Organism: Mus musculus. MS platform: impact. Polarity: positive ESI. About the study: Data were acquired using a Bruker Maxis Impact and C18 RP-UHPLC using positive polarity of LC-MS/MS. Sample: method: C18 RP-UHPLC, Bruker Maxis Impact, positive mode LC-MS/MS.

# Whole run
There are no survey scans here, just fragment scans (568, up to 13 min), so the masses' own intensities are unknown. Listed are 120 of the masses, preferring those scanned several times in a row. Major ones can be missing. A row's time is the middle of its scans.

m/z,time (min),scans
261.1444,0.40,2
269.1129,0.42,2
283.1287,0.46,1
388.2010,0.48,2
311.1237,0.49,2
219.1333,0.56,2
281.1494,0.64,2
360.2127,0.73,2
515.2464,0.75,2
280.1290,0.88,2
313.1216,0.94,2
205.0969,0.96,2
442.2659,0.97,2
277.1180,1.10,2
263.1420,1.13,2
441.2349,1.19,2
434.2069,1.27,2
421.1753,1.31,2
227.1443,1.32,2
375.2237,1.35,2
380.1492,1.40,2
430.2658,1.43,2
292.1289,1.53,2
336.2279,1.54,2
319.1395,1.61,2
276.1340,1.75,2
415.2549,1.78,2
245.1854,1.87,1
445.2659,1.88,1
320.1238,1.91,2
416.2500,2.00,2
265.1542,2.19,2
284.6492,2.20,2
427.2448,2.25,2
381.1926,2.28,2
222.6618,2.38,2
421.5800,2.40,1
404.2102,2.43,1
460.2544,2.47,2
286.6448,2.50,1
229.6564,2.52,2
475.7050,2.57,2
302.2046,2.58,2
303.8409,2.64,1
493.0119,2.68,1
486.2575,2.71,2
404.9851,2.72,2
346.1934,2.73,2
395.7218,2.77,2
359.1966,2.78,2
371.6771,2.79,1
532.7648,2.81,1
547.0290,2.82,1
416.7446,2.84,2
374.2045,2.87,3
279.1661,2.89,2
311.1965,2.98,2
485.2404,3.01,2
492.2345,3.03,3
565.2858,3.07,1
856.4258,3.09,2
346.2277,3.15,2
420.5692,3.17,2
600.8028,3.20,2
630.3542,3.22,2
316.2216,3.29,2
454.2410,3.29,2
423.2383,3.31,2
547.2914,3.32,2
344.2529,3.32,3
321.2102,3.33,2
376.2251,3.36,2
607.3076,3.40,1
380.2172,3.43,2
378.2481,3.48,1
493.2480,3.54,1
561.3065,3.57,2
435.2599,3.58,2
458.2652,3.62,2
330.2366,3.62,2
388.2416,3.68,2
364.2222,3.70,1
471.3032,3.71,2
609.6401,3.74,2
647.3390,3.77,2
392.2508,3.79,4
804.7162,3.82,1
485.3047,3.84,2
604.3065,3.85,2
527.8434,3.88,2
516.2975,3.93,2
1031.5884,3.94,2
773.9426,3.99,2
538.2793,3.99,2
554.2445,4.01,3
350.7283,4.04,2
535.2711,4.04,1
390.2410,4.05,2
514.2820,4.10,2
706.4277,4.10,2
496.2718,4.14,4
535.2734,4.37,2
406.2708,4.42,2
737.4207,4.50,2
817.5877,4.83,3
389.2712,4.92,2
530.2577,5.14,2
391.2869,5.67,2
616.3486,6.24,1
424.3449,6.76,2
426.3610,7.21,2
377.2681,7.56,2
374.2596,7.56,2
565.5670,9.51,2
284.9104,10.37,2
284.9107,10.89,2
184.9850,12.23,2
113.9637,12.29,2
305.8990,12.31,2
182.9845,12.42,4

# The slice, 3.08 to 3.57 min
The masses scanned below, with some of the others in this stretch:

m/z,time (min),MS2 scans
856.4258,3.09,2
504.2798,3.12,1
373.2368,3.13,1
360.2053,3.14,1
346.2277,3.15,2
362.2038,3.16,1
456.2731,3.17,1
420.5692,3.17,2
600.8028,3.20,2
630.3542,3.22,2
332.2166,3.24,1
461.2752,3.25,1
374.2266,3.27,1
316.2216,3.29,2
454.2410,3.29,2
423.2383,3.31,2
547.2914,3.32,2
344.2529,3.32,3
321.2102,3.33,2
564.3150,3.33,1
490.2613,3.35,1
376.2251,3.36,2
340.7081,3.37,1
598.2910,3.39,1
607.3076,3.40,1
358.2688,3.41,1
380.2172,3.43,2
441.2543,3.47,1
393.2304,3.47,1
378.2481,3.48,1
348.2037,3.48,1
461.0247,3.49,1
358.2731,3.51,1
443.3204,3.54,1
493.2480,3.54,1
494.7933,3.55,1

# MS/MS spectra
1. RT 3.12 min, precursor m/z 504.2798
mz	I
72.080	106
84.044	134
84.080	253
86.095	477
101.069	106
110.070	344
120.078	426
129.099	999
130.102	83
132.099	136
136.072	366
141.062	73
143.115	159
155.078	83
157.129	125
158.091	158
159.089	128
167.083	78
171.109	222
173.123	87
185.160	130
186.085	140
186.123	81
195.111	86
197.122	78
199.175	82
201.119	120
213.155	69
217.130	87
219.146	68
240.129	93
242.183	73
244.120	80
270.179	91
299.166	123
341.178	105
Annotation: C25H38N5O6+; most likely C25H37N5O6 as [M+H]+. No structure assigned. This scan alone may not settle the call. (p = 0.80).
Annotated peaks:
  299.166 C19H23O3+
  240.129 C6H18N5O5+
  219.146 C8H19N4O3+
  217.130 C8H17N4O3+
  197.122 C5H17N4O4+
  186.123 C8H16N3O2+
  167.083 C8H11N2O2+
  159.089 C5H11N4O2+
  158.091 C6H12N3O2+
  136.072 C3H10N3O3+
  86.095 C5H12N+
  84.080 C5H10N+
  84.044 C4H6NO+
  72.080 C4H10N+

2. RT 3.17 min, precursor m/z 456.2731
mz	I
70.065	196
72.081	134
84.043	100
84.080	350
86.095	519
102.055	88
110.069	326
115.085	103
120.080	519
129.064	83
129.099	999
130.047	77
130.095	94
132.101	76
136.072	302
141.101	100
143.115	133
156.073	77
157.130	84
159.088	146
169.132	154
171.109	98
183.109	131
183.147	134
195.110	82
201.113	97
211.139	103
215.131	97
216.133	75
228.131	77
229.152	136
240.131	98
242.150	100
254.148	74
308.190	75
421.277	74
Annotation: Tentative composition C22H38N3O7+. Another ion of the same compound would help confirm this. (p = 0.61).
Annotated peaks:
  242.150 C11H20N3O3+
  216.133 C9H18N3O3+
  201.113 C10H17O4+
  141.101 C7H13N2O+
  136.072 C3H10N3O3+
  132.101 C6H14NO2+
  102.055 C4H8NO2+
  86.095 C5H12N+
  84.080 C5H10N+
  72.081 C4H10N+
  70.065 C4H8N+

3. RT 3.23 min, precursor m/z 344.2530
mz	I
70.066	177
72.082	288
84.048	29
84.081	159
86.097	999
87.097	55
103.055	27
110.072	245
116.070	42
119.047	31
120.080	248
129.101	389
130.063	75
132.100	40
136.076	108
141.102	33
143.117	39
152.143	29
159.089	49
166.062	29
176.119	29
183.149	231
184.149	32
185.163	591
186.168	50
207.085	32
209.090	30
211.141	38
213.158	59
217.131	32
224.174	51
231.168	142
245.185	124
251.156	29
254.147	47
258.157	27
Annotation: Tentative composition C17H34N3O4+. This scan alone may not settle the call. (p = 0.87).
Annotated peaks:
  245.185 C12H25N2O3+ (loss of C5H9NO)
  231.168 C11H23N2O3+ (loss of C6H11NO)
  224.174 C12H22N3O+ (loss of C5H12O3)
  213.158 C11H21N2O2+ (loss of C6H13NO2)
  185.163 C10H21N2O+ (loss of C7H13NO3)
  183.149 C10H19N2O+ (loss of C7H15NO3)
  136.076 C8H10NO+
  132.100 C6H14NO2+
  116.070 C5H10NO2+
  110.072 C5H8N3+
  86.097 C5H12N+
  84.081 C5H10N+
  72.082 C4H10N+
  70.066 C4H8N+
Chance of each structure for C17H33N3O4 [M+H]+:
  Leu-Val-Ile, CCC(C)C(NC(=O)C(NC(=O)C(N)CC(C)C)C(C)C)C(=O)O: 0.10
  Ile-Val-Leu, CCC(C)C(N)C(=O)NC(C(=O)NC(CC(C)C)C(=O)O)C(C)C: 0.05
  Ile-Ile-Val, CCC(C)C(N)C(=O)NC(C(=O)NC(C(=O)O)C(C)C)C(C)CC: 0.04
  CCCC(N)C(=O)NC(C(=O)NC(C(=O)O)C(C)CC)C(C)CC (in silico): 0.03
  something else: 0.78

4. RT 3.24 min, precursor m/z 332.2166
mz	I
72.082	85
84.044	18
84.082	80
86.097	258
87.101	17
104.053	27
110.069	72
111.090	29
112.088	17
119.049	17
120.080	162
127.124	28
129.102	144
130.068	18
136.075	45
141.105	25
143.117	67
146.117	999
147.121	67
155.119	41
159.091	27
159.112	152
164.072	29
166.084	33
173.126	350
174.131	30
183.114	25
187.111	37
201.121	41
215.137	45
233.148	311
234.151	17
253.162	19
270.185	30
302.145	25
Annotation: C15H30N3O5+; most likely C15H29N3O5 as [M+H]+. No structure assigned. This scan alone may not settle the call. (p = 0.85).
Annotated peaks:
  233.148 C10H21N2O4+ (loss of C5H9NO)
  215.137 C10H19N2O3+ (loss of C5H11NO2)
  159.112 C7H15N2O2+ (loss of C8H15NO3)
  155.119 C8H15N2O+ (loss of C7H15NO4)
  146.117 C7H16NO2+ (loss of C8H14N2O3)
  143.117 C7H15N2O+ (loss of C8H15NO4)
  136.075 C8H10NO+
  86.097 C5H12N+
  84.082 C5H10N+
  72.082 C4H10N+
Chance of each structure for C15H29N3O5 [M+H]+:
  Ser-Leu-Leu, CC(C)CC(NC(=O)C(CC(C)C)NC(=O)C(N)CO)C(=O)O: 0.06
  Ser-Leu-Ile, CCC(C)C(NC(=O)C(CC(C)C)NC(=O)C(N)CO)C(=O)O: 0.04
  Ser-Ile-Ile, CCC(C)C(NC(=O)C(NC(=O)C(N)CO)C(C)CC)C(=O)O: 0.04
  Ser-Ile-Leu, CCC(C)C(NC(=O)C(N)CO)C(=O)NC(CC(C)C)C(=O)O: 0.03
  something else: 0.83

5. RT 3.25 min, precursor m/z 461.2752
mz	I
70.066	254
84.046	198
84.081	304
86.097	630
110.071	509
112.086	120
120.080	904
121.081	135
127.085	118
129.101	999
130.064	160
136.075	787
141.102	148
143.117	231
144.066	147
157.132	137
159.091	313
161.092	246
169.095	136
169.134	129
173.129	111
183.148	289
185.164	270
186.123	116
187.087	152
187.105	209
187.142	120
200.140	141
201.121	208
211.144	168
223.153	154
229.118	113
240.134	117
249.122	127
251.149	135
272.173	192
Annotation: Tentative composition C22H38N4NaO5+. Another ion of the same compound would help confirm this. (p = 0.71).
Annotated peaks:
  272.173 C14H23N3NaO+ (loss of C8H15NO4)
  187.105 C6H16N2NaO3+
  187.087 C11H11N2O+
  185.164 C10H21N2O+
  169.134 C9H17N2O+
  161.092 C6H13N2O3+
  157.132 C8H17N2O+
  144.066 C6H10NO3+
  143.117 C7H15N2O+
  86.097 C5H12N+
  84.081 C5H10N+
  84.046 C4H6NO+
  70.066 C4H8N+

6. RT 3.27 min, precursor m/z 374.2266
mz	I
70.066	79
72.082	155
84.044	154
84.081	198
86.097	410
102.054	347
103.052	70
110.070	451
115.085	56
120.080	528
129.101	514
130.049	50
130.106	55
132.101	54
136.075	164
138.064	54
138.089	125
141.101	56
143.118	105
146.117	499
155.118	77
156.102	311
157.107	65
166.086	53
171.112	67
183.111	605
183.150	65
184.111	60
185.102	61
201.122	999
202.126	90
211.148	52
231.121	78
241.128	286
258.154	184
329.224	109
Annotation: Tentative composition C17H32N3O6+. This scan alone may not settle the call. (p = 0.59).
Annotated peaks:
  231.121 C11H19O5+ (loss of C6H13N3O)
  211.148 C16H19+
  201.122 C9H17N2O3+ (loss of C8H15NO3)
  184.111 C13H14N+
  183.150 C10H19N2O+ (loss of C7H13NO5)
  183.111 C9H15N2O2+ (loss of C8H17NO4)
  171.112 C8H15N2O2+
  166.086 C9H12NO2+
  156.102 C8H14NO2+
  155.118 C8H15N2O+
  146.117 C7H16NO2+
  143.118 C7H15N2O+
  141.101 C7H13N2O+
  138.089 C3H12N3O3+
  136.075 C8H10NO+
  132.101 C6H14NO2+
  130.049 C5H8NO3+
  115.085 C5H11N2O+
  110.070 C5H8N3+
  103.052 C3H7N2O2+
  102.054 C4H8NO2+
  86.097 C5H12N+
  84.081 C5H10N+
  84.044 C4H6NO+
  72.082 C4H10N+
  70.066 C4H8N+
Chance of each structure for C17H31N3O6 [M+H]+:
  Ile-Glu-Ile, CCC(C)C(N)C(=O)NC(CCC(=O)O)C(=O)NC(C(=O)O)C(C)CC: 0.08
  Ile-Glu-Leu, CCC(C)C(N)C(=O)NC(CCC(=O)O)C(=O)NC(CC(C)C)C(=O)O: 0.07
  Leu-Glu-Ile, CCC(C)C(NC(=O)C(CCC(=O)O)NC(=O)C(N)CC(C)C)C(=O)O: 0.05
  Leu-Glu-Leu, CC(C)CC(N)C(=O)NC(CCC(=O)O)C(=O)NC(CC(C)C)C(=O)O: 0.04
  something else: 0.76

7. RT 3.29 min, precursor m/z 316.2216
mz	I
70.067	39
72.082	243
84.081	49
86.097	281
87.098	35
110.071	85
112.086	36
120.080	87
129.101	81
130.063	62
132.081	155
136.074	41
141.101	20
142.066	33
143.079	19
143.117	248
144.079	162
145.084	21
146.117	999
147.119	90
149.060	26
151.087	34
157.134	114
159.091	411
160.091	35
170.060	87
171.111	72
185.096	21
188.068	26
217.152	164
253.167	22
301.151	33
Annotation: Tentative composition C15H30N3O4+. This scan alone may not settle the call. (p = 0.57).
Annotated peaks:
  170.060 C11H8NO+
  159.091 C10H11N2+
  157.134 C8H17N2O+ (loss of C7H13NO3)
  146.117 C7H16NO2+ (loss of C8H14N2O2)
  143.117 C7H15N2O+ (loss of C8H15NO3)
  136.074 C8H10NO+
  132.081 C9H10N+
  110.071 C5H8N3+
  86.097 C5H12N+
  84.081 C5H10N+
  72.082 C4H10N+

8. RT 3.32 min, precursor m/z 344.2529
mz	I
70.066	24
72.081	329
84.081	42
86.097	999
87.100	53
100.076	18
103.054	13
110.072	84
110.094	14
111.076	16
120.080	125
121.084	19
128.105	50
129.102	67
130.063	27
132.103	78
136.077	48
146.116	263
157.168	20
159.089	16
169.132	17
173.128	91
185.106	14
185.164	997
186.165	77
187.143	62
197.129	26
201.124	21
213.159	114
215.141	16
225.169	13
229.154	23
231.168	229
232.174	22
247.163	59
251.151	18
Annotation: C17H34N3O4+; most likely C17H33N3O4 as [M+H]+. No structure assigned. (p = 0.88).
Annotated peaks:
  231.168 C11H23N2O3+ (loss of C6H11NO)
  213.159 C11H21N2O2+ (loss of C6H13NO2)
  187.143 C9H19N2O2+ (loss of C8H15NO2)
  185.164 C10H21N2O+ (loss of C7H13NO3)
  173.128 C8H17N2O2+ (loss of C9H17NO2)
  146.116 C7H16NO2+ (loss of C10H18N2O2)
  136.077 C8H10NO+
  132.103 C6H14NO2+
  128.105 C7H14NO+
  110.072 C5H8N3+
  86.097 C5H12N+
  84.081 C5H10N+
  72.081 C4H10N+

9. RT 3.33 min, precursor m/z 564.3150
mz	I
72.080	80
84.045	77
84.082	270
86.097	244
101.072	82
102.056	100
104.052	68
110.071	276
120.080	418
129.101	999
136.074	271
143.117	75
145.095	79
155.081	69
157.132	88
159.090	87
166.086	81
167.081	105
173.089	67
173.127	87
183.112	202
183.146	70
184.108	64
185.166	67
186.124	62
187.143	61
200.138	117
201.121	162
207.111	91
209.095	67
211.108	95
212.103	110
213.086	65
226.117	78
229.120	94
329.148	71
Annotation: Tentative composition C26H42N7O7+. Another ion of the same compound would help confirm this. (p = 0.70).
Annotated peaks:
  212.103 C9H14N3O3+
  211.108 C10H15N2O3+
  186.124 C8H16N3O2+
  185.166 C10H21N2O+
  184.108 C8H14N3O2+
  183.112 C9H15N2O2+
  167.081 C8H11N2O2+
  143.117 C7H15N2O+
  110.071 C5H8N3+
  102.056 C4H8NO2+
  101.072 C4H9N2O+
  86.097 C5H12N+
  84.082 C5H10N+
  84.045 C4H6NO+
  72.080 C4H10N+

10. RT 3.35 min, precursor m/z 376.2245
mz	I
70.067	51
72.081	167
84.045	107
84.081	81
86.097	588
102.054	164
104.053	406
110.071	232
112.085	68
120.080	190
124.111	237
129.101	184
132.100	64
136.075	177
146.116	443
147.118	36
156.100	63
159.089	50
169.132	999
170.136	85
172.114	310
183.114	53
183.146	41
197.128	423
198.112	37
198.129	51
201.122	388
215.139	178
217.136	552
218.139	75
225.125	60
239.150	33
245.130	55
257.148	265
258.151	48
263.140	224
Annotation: Tentatively Met-Leu-Leu, CSCCC(N)C(=O)NC(CC(C)C)C(=O)NC(CC(C)C)C(=O)O or a related isomer (C17H33N3O4S, [M+H]+). (p = 0.52).
Annotated peaks:
  263.140 C11H23N2O3S+ (loss of C6H11NO)
  257.148 C12H21N2O4+ (loss of C5H13NS)
  245.130 C11H21N2O2S+ (loss of C6H13NO2)
  217.136 C10H21N2OS+ (loss of C7H13NO3)
  215.139 C10H19N2O3+ (loss of C7H15NOS)
  201.122 C9H17N2O3+ (loss of C8H17NOS)
  197.128 C10H17N2O2+ (loss of C7H17NO2S)
  183.114 C9H15N2O2+ (loss of C8H19NO2S)
  169.132 C9H17N2O+
  146.116 C7H16NO2+
  136.075 C8H10NO+
  124.111 C8H14N+
  110.071 C5H8N3+
  104.053 C4H10NS+
  102.054 C4H8NO2+
  86.097 C5H12N+
  84.081 C5H10N+
  84.045 C4H6NO+
  72.081 C4H10N+
  70.067 C4H8N+

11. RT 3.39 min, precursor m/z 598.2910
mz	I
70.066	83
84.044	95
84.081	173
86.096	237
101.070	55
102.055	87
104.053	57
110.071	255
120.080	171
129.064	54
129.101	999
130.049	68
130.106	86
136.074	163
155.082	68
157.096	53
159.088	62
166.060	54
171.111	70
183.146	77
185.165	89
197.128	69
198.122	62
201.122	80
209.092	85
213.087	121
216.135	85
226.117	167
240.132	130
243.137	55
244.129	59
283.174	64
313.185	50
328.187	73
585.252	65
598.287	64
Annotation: Tentative composition C25H45N5NaO8S+. Another ion of the same compound would help confirm this. (p = 0.57).
Annotated peaks:
  598.287 precursor
  185.165 C10H21N2O+
  129.064 C3H10N2NaO2+
  104.053 C4H10NS+
  102.055 C4H8NO2+
  101.070 C4H9N2O+
  86.096 C5H12N+
  84.081 C5H10N+
  84.044 C4H6NO+
  70.066 C4H8N+

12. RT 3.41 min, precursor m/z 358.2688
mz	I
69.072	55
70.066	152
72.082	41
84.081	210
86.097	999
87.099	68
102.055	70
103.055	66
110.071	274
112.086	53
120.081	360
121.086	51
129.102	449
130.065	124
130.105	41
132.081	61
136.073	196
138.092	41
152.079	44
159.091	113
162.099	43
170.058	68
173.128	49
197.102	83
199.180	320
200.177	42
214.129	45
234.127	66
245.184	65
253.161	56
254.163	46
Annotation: C18H36N3O4+; most likely C18H35N3O4 as [M+H]+. No structure assigned. This scan alone may not settle the call. (p = 0.81).
Annotated peaks:
  245.184 C12H25N2O3+ (loss of C6H11NO)
  200.177 C10H22N3O+ (loss of C8H14O3)
  199.180 C11H23N2O+ (loss of C7H13NO3)
  173.128 C8H17N2O2+ (loss of C10H19NO2)
  159.091 C10H11N2+
  138.092 C8H12NO+
  132.081 C9H10N+
  130.065 C9H8N+
  112.086 C5H10N3+
  110.071 C5H8N3+
  103.055 C8H7+
  102.055 C4H8NO2+
  86.097 C5H12N+
  84.081 C5H10N+
  72.082 C4H10N+
  70.066 C4H8N+
  69.072 C5H9+
Chance of each structure for C18H35N3O4 [M+H]+:
  Leu-leu-leu, CC(C)CC(N)C(=O)NC(CC(C)C)C(=O)NC(CC(C)C)C(=O)O: 0.10
  Leu-Leu-Ile, CCC(C)C(NC(=O)C(CC(C)C)NC(=O)C(N)CC(C)C)C(=O)O: 0.03
  Ile-Ile-Ile, CCC(C)C(N)C(=O)NC(C(=O)NC(C(=O)O)C(C)CC)C(C)CC: 0.03
  something else: 0.84

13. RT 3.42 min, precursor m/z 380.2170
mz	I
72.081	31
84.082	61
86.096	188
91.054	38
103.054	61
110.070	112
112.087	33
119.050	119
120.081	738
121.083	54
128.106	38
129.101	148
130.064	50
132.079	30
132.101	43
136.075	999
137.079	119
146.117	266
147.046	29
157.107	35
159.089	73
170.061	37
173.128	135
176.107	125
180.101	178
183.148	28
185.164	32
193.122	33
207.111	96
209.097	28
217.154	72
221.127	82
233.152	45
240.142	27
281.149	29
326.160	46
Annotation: Tentatively Thr-Leu-Phe, CC(C)CC(NC(=O)C(N)C(C)O)C(=O)NC(Cc1ccccc1)C(=O)O or a related isomer (C19H29N3O5, [M+H]+). This scan alone may not settle the call. (p = 0.51).
Annotated peaks:
  217.154 C10H21N2O3+ (loss of C9H9NO2)
  180.101 C10H14NO2+
  176.107 C11H14NO+
  173.128 C8H17N2O2+
  146.117 C7H16NO2+
  136.075 C8H10NO+
  132.101 C6H14NO2+
  130.064 C9H8N+
  119.050 C8H7O+
  110.070 C5H8N3+
  103.054 C8H7+
  86.096 C5H12N+
  84.082 C5H10N+
Chance of each structure for C19H29N3O5 [M+H]+:
  Thr-Leu-Phe, CC(C)CC(NC(=O)C(N)C(C)O)C(=O)NC(Cc1ccccc1)C(=O)O: 0.08
  Thr-Phe-Leu, CC(C)CC(NC(=O)C(Cc1ccccc1)NC(=O)C(N)C(C)O)C(=O)O: 0.05
  Thr-Phe-Ile, CCC(C)C(NC(=O)C(Cc1ccccc1)NC(=O)C(N)C(C)O)C(=O)O: 0.04
  Thr-Ile-Phe, CCC(C)C(NC(=O)C(N)C(C)O)C(=O)NC(Cc1ccccc1)C(=O)O: 0.03
  something else: 0.80

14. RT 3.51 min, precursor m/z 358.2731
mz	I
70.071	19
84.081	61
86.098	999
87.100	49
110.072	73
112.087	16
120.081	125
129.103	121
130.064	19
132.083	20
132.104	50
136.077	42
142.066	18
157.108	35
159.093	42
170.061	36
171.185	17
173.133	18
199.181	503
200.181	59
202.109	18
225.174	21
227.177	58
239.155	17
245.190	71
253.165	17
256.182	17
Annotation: C18H36N3O4+; most likely C18H35N3O4 as [M+H]+. No structure assigned. (p = 0.95).
Annotated peaks:
  245.190 C17H25O+
  227.177 C12H23N2O2+ (loss of C6H13NO2)
  199.181 C11H23N2O+ (loss of C7H13NO3)
  159.093 C10H11N2+
  136.077 C8H10NO+
  132.104 C6H14NO2+
  110.072 C5H8N3+
  86.098 C5H12N+
  84.081 C5H10N+
Chance of each structure for C18H35N3O4 [M+H]+:
  Leu-leu-leu, CC(C)CC(N)C(=O)NC(CC(C)C)C(=O)NC(CC(C)C)C(=O)O: 0.15
  Ile-Ile-Ile, CCC(C)C(N)C(=O)NC(C(=O)NC(C(=O)O)C(C)CC)C(C)CC: 0.04
  something else: 0.81

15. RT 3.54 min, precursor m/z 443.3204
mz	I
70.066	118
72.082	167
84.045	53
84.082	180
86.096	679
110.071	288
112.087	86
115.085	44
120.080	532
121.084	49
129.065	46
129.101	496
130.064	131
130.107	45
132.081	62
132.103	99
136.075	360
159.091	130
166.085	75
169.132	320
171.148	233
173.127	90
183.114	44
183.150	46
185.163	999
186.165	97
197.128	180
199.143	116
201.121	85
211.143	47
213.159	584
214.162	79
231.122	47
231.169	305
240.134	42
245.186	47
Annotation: Tentative composition C22H43N4O5+. (p = 0.69).
Annotated peaks:
  245.186 C12H25N2O3+ (loss of C10H18N2O2)
  240.134 C11H18N3O3+
  231.169 C11H23N2O3+
  231.122 C11H19O5+
  213.159 C11H21N2O2+
  199.143 C10H19N2O2+
  197.128 C10H17N2O2+
  185.163 C10H21N2O+
  183.150 C10H19N2O+
  183.114 C9H15N2O2+
  173.127 C8H17N2O2+
  171.148 C9H19N2O+
  169.132 C9H17N2O+
  159.091 C10H11N2+
  136.075 C8H10NO+
  132.103 C6H14NO2+
  132.081 C9H10N+
  130.064 C9H8N+
  129.065 C5H9N2O2+
  115.085 C5H11N2O+
  112.087 C5H10N3+
  110.071 C5H8N3+
  86.096 C5H12N+
  84.082 C5H10N+
  84.045 C4H6NO+
  72.082 C4H10N+
  70.066 C4H8N+

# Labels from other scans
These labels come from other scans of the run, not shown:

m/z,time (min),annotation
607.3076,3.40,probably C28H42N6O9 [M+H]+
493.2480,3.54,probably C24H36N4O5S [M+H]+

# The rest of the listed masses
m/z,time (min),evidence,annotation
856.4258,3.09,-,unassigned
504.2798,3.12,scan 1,probably C25H37N5O6 [M+H]+
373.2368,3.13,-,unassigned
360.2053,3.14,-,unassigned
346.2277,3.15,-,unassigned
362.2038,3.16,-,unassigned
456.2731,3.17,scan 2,tentatively C22H38N3O7+
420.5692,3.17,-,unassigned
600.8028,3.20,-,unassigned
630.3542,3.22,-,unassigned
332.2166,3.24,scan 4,probably C15H29N3O5 [M+H]+
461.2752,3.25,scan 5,tentatively C22H38N4NaO5+
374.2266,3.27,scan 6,tentatively C17H32N3O6+
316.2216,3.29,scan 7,tentatively C15H30N3O4+
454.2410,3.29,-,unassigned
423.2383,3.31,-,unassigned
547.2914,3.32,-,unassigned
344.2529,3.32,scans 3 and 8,probably C17H33N3O4 [M+H]+
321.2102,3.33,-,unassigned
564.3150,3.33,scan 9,tentatively C26H42N7O7+
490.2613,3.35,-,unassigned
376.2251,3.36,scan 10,"tentatively Met-Leu-Leu or an isomer, C17H33N3O4S [M+H]+"
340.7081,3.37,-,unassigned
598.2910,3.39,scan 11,tentatively C25H45N5NaO8S+
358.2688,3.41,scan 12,probably C18H35N3O4 [M+H]+
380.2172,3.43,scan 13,"tentatively Thr-Leu-Phe or an isomer, C19H29N3O5 [M+H]+"
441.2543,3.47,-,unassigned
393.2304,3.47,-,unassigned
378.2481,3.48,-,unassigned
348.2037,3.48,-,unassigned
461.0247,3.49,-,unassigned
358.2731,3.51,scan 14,probably C18H35N3O4 [M+H]+
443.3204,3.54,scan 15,tentatively C22H43N4O5+
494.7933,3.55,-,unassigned